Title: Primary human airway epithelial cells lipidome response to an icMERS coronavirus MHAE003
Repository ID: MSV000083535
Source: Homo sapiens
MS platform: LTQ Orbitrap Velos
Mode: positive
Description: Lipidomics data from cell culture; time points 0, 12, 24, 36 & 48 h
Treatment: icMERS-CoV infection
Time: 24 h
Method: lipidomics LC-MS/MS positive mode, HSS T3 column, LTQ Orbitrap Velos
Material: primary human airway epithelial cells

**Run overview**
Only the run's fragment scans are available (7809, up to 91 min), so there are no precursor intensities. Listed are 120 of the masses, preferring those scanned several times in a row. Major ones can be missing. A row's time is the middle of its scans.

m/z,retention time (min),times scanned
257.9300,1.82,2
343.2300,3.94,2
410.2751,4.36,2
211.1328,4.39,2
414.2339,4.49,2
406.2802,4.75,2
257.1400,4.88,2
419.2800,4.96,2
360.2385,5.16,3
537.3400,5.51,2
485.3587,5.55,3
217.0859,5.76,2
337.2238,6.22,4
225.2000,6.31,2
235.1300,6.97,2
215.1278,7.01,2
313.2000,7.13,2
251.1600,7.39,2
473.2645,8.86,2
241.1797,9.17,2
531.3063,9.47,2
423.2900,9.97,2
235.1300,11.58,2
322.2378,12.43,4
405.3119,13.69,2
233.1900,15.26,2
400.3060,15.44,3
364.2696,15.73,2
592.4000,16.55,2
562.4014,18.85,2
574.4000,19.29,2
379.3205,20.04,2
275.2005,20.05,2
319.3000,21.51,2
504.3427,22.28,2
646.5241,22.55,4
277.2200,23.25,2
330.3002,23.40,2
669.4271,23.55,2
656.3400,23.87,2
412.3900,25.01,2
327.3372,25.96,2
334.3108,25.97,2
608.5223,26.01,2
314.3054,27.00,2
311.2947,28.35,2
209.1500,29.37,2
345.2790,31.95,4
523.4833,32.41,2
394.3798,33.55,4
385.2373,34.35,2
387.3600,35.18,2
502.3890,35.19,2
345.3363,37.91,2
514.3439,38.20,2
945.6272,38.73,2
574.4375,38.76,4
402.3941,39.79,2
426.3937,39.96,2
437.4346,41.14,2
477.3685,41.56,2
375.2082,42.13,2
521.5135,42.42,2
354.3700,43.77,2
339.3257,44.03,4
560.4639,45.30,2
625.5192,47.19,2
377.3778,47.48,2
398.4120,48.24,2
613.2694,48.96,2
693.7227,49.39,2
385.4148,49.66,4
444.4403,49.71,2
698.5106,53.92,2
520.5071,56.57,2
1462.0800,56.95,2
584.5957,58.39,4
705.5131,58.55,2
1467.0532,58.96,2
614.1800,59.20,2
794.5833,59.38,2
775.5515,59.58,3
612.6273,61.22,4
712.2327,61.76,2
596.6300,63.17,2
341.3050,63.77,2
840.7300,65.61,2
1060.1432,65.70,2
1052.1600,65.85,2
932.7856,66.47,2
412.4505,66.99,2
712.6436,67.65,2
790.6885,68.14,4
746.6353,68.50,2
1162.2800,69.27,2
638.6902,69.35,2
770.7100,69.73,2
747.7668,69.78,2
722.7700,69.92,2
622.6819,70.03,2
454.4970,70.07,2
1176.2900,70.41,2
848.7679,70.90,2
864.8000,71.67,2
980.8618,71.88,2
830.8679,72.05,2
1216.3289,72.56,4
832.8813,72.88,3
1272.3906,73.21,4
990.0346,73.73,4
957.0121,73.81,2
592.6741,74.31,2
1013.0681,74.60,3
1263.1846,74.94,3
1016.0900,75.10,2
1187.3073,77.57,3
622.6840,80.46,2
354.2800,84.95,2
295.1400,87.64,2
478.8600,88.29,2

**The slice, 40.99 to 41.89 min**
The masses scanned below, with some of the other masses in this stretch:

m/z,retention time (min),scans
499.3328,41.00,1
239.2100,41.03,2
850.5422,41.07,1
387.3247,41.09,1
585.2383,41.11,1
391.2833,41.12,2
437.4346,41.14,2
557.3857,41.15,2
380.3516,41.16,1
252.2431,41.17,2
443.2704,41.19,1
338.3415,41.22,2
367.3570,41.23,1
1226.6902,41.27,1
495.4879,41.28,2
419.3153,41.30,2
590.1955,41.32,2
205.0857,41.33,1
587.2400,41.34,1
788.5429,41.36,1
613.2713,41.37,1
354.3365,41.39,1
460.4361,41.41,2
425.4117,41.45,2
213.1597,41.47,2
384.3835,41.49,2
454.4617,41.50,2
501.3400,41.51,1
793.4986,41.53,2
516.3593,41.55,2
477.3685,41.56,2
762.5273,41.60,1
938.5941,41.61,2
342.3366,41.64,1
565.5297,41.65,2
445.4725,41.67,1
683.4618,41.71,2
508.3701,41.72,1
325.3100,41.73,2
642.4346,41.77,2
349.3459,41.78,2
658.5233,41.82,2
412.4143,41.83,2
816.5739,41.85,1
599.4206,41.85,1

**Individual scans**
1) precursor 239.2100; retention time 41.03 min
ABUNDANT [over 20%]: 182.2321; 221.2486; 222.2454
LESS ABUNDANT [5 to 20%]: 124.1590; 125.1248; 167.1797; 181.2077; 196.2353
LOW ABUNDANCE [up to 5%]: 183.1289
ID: Composition C14H27N2O+; not identified further. This scan alone may not settle the call. Much of the strong signal is not assigned to this ion.

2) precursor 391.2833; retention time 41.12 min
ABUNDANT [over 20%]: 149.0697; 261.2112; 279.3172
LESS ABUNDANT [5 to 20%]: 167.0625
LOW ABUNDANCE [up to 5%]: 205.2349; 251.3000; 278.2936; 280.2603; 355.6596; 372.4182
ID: Ion formula probably C24H39O4+. This scan alone may not settle the call. Much of the strong signal is not assigned to this ion.

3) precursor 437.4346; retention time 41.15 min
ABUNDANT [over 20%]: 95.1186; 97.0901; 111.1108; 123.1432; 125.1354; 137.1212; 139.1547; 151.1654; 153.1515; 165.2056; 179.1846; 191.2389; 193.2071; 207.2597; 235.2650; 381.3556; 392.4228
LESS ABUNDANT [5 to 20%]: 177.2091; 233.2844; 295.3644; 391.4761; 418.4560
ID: Composition C29H57O2+; not identified further. This scan alone may not settle the call. Much of the strong signal is not assigned to this ion.

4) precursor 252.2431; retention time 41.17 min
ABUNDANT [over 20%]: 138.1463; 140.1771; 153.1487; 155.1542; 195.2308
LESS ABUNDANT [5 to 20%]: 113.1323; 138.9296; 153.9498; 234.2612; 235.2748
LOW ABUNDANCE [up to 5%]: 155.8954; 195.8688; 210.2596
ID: Composition C15H30N3+; not identified further. This scan alone may not settle the call. Much of the strong signal is not assigned to this ion.

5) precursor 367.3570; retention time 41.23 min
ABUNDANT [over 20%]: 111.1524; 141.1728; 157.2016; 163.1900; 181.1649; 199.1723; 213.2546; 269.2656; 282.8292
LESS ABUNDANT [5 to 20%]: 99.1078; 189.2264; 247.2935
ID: Ion formula probably C24H47O2+. Much of the strong signal is not assigned to this ion.

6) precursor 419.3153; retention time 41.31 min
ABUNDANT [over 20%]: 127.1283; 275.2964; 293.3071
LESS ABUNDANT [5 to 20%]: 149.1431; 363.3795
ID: Composition C26H43O4+; not identified further. This scan alone may not settle the call.

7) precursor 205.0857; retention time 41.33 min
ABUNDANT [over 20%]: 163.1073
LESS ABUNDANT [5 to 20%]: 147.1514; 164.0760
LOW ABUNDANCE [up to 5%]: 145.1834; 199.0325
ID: Ion formula probably C12H13O3+. This scan alone may not settle the call. Much of the strong signal is not assigned to this ion.

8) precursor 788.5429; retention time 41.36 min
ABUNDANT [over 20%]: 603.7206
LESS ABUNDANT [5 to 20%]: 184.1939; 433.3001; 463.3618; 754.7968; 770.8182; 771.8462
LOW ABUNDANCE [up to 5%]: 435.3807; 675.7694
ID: Ion formula probably C42H79NO10P+. Much of the strong signal is not assigned to this ion.

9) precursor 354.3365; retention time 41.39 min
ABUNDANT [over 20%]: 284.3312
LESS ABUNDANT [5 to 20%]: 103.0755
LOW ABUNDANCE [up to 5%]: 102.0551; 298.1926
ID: C22H44NO2+; most likely C22H43NO2 as [M+H]+. No structure assigned. (p = 0.73).
Annotated peaks: 284.3312: C19H42N+ loss of C3H2O2; 103.0755: C5H11O2+

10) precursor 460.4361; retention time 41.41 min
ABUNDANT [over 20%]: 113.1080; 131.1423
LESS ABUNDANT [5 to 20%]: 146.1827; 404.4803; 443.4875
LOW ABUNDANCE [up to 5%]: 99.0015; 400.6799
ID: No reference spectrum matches. Formula: undetermined. By mass alone: 131.1423 C8H19O+, 113.1080 C6H13N2+.

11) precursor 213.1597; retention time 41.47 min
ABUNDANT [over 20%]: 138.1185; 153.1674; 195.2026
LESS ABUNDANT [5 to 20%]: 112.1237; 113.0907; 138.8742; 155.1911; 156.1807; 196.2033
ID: Composition C11H21N2O2+; not identified further. This scan alone may not settle the call. Much of the strong signal is not assigned to this ion.

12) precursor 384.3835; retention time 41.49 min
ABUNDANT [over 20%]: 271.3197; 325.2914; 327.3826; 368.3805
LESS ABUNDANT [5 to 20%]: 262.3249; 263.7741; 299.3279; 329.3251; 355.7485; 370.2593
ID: Composition C24H50NO2+; not identified further.

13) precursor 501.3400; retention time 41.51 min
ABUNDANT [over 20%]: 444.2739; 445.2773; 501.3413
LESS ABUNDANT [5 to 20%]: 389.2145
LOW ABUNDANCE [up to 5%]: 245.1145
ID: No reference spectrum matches. Candidate ion formulas, none certain: C27H49O8+ 0.34. Neutral losses: C4H8 to 445.2773.

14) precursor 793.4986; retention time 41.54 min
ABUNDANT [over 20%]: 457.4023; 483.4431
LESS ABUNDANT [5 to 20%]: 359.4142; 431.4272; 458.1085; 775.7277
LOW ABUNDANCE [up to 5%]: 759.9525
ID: Ion formula probably C42H75NaO10P+.
Annotated peaks: 483.4431: C30H59O4+; 431.4272: C30H55O+

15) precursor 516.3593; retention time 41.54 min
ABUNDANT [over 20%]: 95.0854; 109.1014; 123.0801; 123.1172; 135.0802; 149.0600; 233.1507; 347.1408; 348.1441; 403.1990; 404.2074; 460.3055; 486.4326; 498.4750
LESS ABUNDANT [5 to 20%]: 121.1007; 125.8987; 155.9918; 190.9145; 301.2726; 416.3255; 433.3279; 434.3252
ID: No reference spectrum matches. Formula: undetermined. By mass alone: 123.1172 C9H15+, 121.1007 C9H13+, 109.1014 C8H13+, 95.0854 C7H11+.

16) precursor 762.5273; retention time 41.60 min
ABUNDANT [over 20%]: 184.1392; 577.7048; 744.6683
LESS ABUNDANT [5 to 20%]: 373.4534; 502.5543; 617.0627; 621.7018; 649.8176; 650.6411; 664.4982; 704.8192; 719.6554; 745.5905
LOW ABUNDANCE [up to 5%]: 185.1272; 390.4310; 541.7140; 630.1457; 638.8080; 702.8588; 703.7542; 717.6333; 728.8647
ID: Ion formula probably C40H77NO10P+. Much of the strong signal is not assigned to this ion.

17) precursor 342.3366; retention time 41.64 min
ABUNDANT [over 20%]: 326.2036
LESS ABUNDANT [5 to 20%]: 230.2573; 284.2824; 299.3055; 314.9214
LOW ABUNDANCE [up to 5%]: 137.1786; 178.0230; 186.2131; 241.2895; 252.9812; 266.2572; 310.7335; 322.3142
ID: Ion formula probably C21H44NO2+. This scan alone may not settle the call. Much of the strong signal is not assigned to this ion.

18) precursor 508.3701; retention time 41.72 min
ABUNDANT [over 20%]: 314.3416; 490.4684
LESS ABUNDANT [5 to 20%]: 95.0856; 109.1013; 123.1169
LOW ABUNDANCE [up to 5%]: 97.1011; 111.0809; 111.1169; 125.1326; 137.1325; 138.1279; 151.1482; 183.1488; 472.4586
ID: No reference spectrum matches. Formula: undetermined. By mass alone: 123.1169 C9H15+, 109.1013 C8H13+, 95.0856 C7H11+.

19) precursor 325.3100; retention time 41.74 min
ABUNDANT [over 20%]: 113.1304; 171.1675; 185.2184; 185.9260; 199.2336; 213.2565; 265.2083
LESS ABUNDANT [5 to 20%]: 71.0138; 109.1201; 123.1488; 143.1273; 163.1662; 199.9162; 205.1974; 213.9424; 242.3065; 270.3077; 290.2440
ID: Composition C21H41O2+; not identified further. This scan alone may not settle the call. Much of the strong signal is not assigned to this ion.

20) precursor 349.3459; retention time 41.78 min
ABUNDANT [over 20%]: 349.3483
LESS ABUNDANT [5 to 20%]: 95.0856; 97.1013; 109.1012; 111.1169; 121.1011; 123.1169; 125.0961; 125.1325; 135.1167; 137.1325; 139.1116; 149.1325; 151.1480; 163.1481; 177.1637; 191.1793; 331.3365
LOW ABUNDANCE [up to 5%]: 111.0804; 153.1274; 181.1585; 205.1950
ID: Probably FA 24:1, C24H46O2, as [M+H-H2O]+. (p = 0.79).
Annotated peaks: 349.3483: C24H45O+ (precursor); 331.3365: C24H43+ loss of H2O; 205.1950: C15H25+ loss of C9H20O; 191.1793: C14H23+ loss of C10H22O; 181.1585: C12H21O+ loss of C12H24; 177.1637: C13H21+ loss of C11H24O; 163.1481: C12H19+ loss of C12H26O; 153.1274: C10H17O+ loss of C14H28; 151.1480: C11H19+ loss of C13H26O; 149.1325: C11H17+; 139.1116: C9H15O+; 137.1325: C10H17+; 135.1167: C10H15+; 125.1325: C9H17+; 125.0961: C8H13O+; 123.1169: C9H15+; 121.1011: C9H13+; 111.1169: C8H15+; 111.0804: C7H11O+; 109.1012: C8H13+; 97.1013: C7H13+; 95.0856: C7H11+

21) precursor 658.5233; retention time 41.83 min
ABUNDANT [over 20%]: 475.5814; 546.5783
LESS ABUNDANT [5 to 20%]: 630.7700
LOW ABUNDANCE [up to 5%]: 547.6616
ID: Likely inorganic or metal-containing ion. This scan alone may not settle the call. (p = 0.78)

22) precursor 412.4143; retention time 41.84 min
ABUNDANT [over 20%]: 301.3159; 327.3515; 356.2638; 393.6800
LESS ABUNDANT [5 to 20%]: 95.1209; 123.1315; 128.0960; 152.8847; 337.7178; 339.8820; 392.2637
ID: Ion formula probably C26H54NO2+. Much of the strong signal is not assigned to this ion.

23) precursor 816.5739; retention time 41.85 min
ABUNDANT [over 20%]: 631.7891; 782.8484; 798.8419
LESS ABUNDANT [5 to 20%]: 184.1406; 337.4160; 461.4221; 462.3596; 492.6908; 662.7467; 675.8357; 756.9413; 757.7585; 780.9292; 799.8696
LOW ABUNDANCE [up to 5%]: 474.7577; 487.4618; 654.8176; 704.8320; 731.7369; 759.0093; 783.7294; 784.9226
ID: Ion formula probably C44H83NO10P+. This scan alone may not settle the call. Much of the strong signal is not assigned to this ion.

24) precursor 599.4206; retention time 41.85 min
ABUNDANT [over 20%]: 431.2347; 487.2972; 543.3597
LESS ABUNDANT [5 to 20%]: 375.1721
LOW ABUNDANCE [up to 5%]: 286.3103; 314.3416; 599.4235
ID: C37H60O4P+; most likely C37H59O4P as [M+H]+. No structure assigned. (p = 0.83).
Annotated peaks: 599.4235: C37H60O4P+ (precursor); 543.3597: C33H52O4P+ loss of C4H8; 487.2972: C29H44O4P+ loss of C8H16; 431.2347: C25H36O4P+ loss of C12H24; 375.1721: C21H28O4P+

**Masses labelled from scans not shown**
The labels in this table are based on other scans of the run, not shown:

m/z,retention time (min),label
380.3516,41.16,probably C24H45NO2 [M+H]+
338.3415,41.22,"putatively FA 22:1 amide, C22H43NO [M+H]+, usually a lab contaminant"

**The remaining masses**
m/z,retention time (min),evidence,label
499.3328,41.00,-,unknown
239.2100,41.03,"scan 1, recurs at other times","probably C14H27N2O+ (the spectrum may be mixed) (perhaps background, or a peak's tail)"
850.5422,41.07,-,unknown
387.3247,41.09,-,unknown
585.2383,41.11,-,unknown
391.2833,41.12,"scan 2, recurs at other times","tentatively C24H39O4+ (the spectrum may be mixed) (perhaps background, or a peak's tail)"
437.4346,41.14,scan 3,probably C29H57O2+ (the spectrum may be mixed)
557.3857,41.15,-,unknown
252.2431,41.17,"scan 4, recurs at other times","probably C15H30N3+ (the spectrum may be mixed) (perhaps background, or a peak's tail)"
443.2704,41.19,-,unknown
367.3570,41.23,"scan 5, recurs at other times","tentatively C24H47O2+ (the spectrum may be mixed) (perhaps background, or a peak's tail)"
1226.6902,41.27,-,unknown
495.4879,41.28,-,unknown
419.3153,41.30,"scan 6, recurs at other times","probably C26H43O4+ (perhaps background, or a peak's tail)"
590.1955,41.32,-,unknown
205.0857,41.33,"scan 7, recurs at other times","tentatively C12H13O3+ (the spectrum may be mixed) (perhaps background, or a peak's tail)"
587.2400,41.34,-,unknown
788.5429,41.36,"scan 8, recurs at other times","tentatively C42H79NO10P+ (the spectrum may be mixed) (perhaps background, or a peak's tail)"
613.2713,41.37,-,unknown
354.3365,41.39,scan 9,probably C22H43NO2 [M+H]+
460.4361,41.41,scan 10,unknown
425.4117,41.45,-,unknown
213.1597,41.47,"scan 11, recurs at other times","probably C11H21N2O2+ (the spectrum may be mixed) (perhaps background, or a peak's tail)"
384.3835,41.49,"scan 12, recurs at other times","probably C24H50NO2+ (perhaps background, or a peak's tail)"
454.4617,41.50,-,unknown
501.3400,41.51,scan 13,unknown
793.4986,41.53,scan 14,tentatively C42H75NaO10P+
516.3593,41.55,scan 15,unknown
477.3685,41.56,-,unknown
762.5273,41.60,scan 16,tentatively C40H77NO10P+ (the spectrum may be mixed)
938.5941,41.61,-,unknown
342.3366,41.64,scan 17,tentatively C21H44NO2+ (the spectrum may be mixed)
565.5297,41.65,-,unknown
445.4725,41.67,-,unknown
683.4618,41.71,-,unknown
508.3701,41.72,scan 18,unknown
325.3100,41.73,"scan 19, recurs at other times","probably C21H41O2+ (the spectrum may be mixed) (perhaps background, or a peak's tail)"
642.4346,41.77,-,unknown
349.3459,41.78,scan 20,"likely FA 24:1, C24H46O2 [M+H-H2O]+"
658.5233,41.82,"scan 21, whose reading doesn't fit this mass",unknown
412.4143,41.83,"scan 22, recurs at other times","tentatively C26H54NO2+ (the spectrum may be mixed) (perhaps background, or a peak's tail)"
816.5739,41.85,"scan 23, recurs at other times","tentatively C44H83NO10P+ (the spectrum may be mixed) (perhaps background, or a peak's tail)"
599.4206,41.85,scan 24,probably C37H59O4P [M+H]+